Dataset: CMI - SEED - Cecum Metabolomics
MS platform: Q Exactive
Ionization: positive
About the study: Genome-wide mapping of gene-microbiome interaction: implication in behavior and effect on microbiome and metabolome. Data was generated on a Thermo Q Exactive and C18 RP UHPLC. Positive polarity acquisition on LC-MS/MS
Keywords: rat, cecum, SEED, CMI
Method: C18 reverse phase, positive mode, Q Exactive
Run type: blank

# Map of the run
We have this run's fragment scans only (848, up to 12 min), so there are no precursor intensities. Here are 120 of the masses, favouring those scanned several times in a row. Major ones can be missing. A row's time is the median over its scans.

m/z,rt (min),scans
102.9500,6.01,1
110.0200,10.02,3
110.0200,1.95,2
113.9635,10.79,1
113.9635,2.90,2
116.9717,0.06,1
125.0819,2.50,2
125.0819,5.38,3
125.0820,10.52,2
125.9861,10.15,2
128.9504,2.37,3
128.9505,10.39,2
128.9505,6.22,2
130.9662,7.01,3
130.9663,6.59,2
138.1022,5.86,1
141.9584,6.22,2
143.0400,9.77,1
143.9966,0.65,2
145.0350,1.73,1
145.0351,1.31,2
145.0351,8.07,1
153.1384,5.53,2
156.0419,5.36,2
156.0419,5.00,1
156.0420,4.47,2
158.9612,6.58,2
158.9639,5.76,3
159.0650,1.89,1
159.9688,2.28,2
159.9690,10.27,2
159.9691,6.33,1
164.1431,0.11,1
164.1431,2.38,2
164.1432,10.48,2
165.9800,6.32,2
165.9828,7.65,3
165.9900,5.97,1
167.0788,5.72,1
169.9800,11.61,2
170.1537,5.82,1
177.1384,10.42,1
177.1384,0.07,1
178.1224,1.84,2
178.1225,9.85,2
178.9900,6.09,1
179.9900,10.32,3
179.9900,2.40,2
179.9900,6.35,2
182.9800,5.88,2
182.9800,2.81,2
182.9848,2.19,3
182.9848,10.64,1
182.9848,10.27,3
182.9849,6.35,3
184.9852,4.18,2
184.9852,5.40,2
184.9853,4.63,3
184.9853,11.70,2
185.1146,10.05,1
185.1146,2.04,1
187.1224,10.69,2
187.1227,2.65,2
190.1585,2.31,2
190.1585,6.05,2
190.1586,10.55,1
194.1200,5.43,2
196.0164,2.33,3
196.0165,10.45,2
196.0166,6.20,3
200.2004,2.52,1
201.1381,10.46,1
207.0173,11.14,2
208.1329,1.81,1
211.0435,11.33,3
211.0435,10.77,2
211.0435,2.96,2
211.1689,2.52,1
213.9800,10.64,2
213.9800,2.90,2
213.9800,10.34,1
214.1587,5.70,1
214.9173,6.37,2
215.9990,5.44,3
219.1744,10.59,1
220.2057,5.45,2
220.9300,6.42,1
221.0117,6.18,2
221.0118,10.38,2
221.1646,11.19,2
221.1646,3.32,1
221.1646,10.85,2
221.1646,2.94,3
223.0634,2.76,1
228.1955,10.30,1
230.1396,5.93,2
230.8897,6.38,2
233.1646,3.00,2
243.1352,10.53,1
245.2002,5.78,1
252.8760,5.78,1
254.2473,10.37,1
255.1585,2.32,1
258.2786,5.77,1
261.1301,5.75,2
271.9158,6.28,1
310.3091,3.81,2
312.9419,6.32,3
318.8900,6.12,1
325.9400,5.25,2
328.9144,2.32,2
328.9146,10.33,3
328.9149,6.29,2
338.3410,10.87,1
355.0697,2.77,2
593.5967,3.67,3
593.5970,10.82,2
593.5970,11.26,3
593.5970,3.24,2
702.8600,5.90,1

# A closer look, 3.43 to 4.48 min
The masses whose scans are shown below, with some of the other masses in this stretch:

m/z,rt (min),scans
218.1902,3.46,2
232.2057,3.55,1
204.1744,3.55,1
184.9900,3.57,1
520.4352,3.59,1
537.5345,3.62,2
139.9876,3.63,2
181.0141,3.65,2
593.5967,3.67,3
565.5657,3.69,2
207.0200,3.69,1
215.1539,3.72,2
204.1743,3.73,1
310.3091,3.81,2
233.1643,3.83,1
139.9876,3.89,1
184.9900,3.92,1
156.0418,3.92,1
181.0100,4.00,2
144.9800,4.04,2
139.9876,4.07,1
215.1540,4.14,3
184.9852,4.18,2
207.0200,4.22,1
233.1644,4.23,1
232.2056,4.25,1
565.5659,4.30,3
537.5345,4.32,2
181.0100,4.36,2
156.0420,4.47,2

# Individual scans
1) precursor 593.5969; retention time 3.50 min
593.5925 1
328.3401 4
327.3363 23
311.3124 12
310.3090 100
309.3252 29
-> Tentatively CCCCCCCCCCCCCCCCCC(=O)NCCNC(=O)CCCCCCCCCCCCCCCCC or a related isomer (C38H76N2O2, [M+H]+). (p = 0.52). Class: Fatty Acyls.
Peaks: m/z 593.5925 precursor | m/z 327.3363 C20H43N2O+ | m/z 310.3090 C20H40NO+ | m/z 309.3252 C20H41N2+
Structure candidates for C38H76N2O2 [M+H]+, most likely first: CCCCCCCCCCCCCCCCCC(=O)NCCNC(=O)CCCCCCCCCCCCCCCCC: 44% | other: 56%

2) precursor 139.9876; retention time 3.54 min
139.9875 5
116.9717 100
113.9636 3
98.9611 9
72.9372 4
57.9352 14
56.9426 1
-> Reads as inorganic or metal-containing ion. (p = 0.80)

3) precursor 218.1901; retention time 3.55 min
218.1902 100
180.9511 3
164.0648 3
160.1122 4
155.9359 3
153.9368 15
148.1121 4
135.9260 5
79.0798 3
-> Ion formula probably C15H24N+.

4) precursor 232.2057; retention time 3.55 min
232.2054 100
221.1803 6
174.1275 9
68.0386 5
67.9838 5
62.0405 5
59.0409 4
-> Ion formula probably C16H26N+.

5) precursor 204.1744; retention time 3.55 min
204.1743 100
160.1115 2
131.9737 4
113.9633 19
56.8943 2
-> Ion formula probably C14H22N+.

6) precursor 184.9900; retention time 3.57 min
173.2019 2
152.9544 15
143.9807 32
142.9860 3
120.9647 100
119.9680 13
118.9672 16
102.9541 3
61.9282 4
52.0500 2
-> Reads as inorganic or metal-containing ion. (p = 0.80)

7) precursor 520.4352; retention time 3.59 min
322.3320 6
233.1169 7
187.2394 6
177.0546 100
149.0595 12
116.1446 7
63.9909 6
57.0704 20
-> Likely formula C32H54O4 ([M+NH4]+, ion C32H58NO4+). (p = 0.98).
Peaks: m/z 233.1169 C14H17O3+ | m/z 177.0546 C10H9O3+ | m/z 149.0595 C9H9O2+ | m/z 57.0704 C4H9+

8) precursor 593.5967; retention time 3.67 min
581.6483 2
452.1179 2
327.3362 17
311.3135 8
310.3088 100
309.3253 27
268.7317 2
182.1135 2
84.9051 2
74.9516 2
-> The ion is C38H77N2O2+.

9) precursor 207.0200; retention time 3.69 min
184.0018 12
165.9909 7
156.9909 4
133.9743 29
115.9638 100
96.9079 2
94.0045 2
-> Reads as inorganic or metal-containing ion. This scan alone may not settle the call. (p = 0.78)

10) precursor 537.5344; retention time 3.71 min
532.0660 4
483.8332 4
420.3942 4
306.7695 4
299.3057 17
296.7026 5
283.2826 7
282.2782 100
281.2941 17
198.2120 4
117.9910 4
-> Likely formula C34H68N2O2 ([M+H]+, ion C34H69N2O2+). (p = 0.98). Class: Fatty Acyls.
Peaks: m/z 299.3057 C18H39N2O+ | m/z 282.2782 C18H36NO+ | m/z 281.2941 C18H37N2+
Structure candidates for C34H68N2O2 [M+H]+, most likely first: N-[2-(hexadecanoylamino)ethyl]hexadecanamide, CCCCCCCCCCCCCCCC(=O)NCCNC(=O)CCCCCCCCCCCCCCC: 57% | other: 43%

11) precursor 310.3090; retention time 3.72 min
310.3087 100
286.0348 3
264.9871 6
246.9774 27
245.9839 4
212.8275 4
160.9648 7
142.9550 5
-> The ion is C20H40NO+. Possibly formed in the source.

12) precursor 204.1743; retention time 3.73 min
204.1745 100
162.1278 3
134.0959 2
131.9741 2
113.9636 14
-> Ion formula probably C14H22N+.

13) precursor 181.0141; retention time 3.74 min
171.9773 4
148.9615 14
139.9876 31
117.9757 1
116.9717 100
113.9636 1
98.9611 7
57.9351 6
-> Reads as inorganic or metal-containing ion. (p = 0.80)

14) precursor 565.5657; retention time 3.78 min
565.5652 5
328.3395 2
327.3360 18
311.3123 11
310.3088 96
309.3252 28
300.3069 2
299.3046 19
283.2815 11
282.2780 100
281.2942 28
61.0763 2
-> Likely formula C36H72N2O2 ([M+H]+, ion C36H73N2O2+). (p = 0.99). Class: Fatty Acyls.
Peaks: m/z 565.5652 precursor | m/z 327.3360 C20H43N2O+ | m/z 309.3252 C20H41N2+ | m/z 299.3046 C18H39N2O+ | m/z 282.2780 C18H36NO+ | m/z 281.2942 C18H37N2+
Structure candidates for C36H72N2O2 [M+H]+, most likely first: N-[2-(hexadecanoylamino)ethyl]octadecanamide, CCCCCCCCCCCCCCCCCC(=O)NCCNC(=O)CCCCCCCCCCCCCCC: 57% | other: 43%

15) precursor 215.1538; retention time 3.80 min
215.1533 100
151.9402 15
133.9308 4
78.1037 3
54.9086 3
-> Ion formula probably C14H19N2+.

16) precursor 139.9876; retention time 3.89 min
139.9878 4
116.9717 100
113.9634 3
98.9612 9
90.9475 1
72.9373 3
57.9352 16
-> Reads as inorganic or metal-containing ion. (p = 0.80)

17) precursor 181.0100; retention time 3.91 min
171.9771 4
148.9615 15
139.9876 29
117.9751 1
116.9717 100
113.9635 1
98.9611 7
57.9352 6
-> Reads as inorganic or metal-containing ion. (p = 0.80)

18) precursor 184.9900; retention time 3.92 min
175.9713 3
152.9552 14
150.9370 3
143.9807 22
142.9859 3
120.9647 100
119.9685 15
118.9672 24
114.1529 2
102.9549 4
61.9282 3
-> Reads as inorganic or metal-containing ion. (p = 0.80)

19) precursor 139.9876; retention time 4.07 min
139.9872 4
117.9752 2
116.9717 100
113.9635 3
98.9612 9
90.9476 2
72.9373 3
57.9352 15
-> Reads as inorganic or metal-containing ion. (p = 0.80)

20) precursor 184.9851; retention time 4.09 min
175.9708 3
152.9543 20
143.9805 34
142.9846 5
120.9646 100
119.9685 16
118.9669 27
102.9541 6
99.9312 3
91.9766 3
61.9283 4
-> Reads as inorganic or metal-containing ion. (p = 0.80)

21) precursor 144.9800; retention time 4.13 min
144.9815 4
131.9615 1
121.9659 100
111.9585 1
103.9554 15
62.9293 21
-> Reads as inorganic or metal-containing ion. This scan alone may not settle the call. (p = 0.78)

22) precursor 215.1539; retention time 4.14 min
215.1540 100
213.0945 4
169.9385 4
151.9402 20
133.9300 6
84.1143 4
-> Ion formula probably C14H19N2+.

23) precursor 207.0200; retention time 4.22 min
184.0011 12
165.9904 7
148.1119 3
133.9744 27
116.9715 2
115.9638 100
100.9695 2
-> Reads as inorganic or metal-containing ion. This scan alone may not settle the call. (p = 0.78)

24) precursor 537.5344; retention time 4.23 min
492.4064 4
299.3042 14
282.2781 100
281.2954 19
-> Tentatively N-[2-(hexadecanoylamino)ethyl]hexadecanamide, CCCCCCCCCCCCCCCC(=O)NCCNC(=O)CCCCCCCCCCCCCCC or a related isomer (C34H68N2O2, [M+H]+). (p = 0.51). Class: Fatty Acyls.
Peaks: m/z 299.3042 C18H39N2O+ | m/z 282.2781 C18H36NO+ | m/z 281.2954 C18H37N2+
Structure candidates for C34H68N2O2 [M+H]+, most likely first: N-[2-(hexadecanoylamino)ethyl]hexadecanamide, CCCCCCCCCCCCCCCC(=O)NCCNC(=O)CCCCCCCCCCCCCCC: 42% | 2-hexyl-N-[2-(2-hexyldecanoylamino)ethyl]decanamide, CCCCCCCCC(CCCCCC)C(=O)NCCNC(=O)C(CCCCCC)CCCCCCCC: 4% | other: 54%

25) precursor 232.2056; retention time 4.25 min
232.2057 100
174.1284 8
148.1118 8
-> The ion is C16H26N+. (p = 1.00).
Peaks: m/z 232.2057 precursor | m/z 174.1284 C12H16N+ | m/z 148.1118 C10H14N+

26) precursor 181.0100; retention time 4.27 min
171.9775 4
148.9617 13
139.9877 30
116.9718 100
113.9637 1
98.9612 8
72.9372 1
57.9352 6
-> Reads as inorganic or metal-containing ion. (p = 0.80)

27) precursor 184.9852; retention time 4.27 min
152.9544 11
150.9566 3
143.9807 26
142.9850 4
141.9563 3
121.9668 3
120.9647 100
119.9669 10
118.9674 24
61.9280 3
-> Reads as inorganic or metal-containing ion. (p = 0.80)

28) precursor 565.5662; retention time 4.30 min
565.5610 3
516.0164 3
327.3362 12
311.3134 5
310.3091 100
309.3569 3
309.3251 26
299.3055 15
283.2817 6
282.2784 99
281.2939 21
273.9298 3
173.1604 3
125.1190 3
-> Likely formula C36H72N2O2 ([M+H]+, ion C36H73N2O2+). (p = 0.99).
Peaks: m/z 565.5610 precursor | m/z 327.3362 C20H43N2O+ | m/z 310.3091 C20H40NO+ | m/z 309.3251 C20H41N2+ | m/z 299.3055 C18H39N2O+ | m/z 282.2784 C18H36NO+ | m/z 281.2939 C18H37N2+
Structure candidates for C36H72N2O2 [M+H]+, most likely first: N-[2-(hexadecanoylamino)ethyl]octadecanamide, CCCCCCCCCCCCCCCCCC(=O)NCCNC(=O)CCCCCCCCCCCCCCC: 57% | other: 43%

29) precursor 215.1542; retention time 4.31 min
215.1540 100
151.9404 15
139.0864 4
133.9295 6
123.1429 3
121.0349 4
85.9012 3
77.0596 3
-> No confident match or formula.

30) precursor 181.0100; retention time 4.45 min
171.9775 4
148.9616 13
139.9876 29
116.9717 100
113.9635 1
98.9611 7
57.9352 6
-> Reads as inorganic or metal-containing ion. (p = 0.80)

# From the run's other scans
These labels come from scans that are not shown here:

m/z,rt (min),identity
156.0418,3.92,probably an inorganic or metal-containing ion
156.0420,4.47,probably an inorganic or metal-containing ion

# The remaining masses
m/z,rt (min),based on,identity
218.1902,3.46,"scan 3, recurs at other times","tentatively C15H24N+ (perhaps background, or a peak's tail)"
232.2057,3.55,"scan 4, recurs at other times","tentatively C16H26N+ (perhaps background, or a peak's tail)"
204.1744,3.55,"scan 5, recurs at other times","tentatively C14H22N+ (perhaps background, or a peak's tail)"
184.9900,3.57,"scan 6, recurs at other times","probably an inorganic or metal-containing ion (perhaps background, or a peak's tail)"
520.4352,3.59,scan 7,probably C32H54O4 [M+NH4]+
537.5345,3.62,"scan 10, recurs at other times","probably C34H68N2O2 [M+H]+ (perhaps background, or a peak's tail)"
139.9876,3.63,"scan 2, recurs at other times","probably an inorganic or metal-containing ion (perhaps background, or a peak's tail)"
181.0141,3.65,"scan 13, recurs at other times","probably an inorganic or metal-containing ion (perhaps background, or a peak's tail)"
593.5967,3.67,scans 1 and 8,"tentatively CCCCCCCCCCCCCCCCCC(=O)NCCNC(=O)CCCCCCCCCCCCCCCCC or an isomer, C38H76N2O2 [M+H]+, usually a lab contaminant"
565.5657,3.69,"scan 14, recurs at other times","probably C36H72N2O2 [M+H]+ (perhaps background, or a peak's tail)"
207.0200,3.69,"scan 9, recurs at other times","probably an inorganic or metal-containing ion (perhaps background, or a peak's tail)"
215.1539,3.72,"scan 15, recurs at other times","tentatively C14H19N2+ (perhaps background, or a peak's tail)"
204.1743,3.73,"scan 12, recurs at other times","tentatively C14H22N+ (perhaps background, or a peak's tail)"
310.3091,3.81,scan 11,probably C20H40NO+
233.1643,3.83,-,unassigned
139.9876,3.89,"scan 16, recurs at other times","probably an inorganic or metal-containing ion (perhaps background, or a peak's tail)"
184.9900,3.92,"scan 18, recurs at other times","probably an inorganic or metal-containing ion (perhaps background, or a peak's tail)"
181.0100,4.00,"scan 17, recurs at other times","probably an inorganic or metal-containing ion (perhaps background, or a peak's tail)"
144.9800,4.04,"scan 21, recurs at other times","probably an inorganic or metal-containing ion (perhaps background, or a peak's tail)"
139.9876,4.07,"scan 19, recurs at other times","probably an inorganic or metal-containing ion (perhaps background, or a peak's tail)"
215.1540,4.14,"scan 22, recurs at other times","tentatively C14H19N2+ (perhaps background, or a peak's tail)"
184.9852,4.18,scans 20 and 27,probably an inorganic or metal-containing ion
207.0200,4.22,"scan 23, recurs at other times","probably an inorganic or metal-containing ion (perhaps background, or a peak's tail)"
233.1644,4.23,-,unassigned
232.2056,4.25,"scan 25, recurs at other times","C16H26N+ (perhaps background, or a peak's tail)"
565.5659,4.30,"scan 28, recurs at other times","probably C36H72N2O2 [M+H]+ (perhaps background, or a peak's tail)"
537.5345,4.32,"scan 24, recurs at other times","tentatively N-[2-(hexadecanoylamino)ethyl]hexadecanamide or an isomer, C34H68N2O2 [M+H]+, usually a lab contaminant (perhaps background, or a peak's tail)"
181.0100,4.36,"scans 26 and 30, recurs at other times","probably an inorganic or metal-containing ion (perhaps background, or a peak's tail)"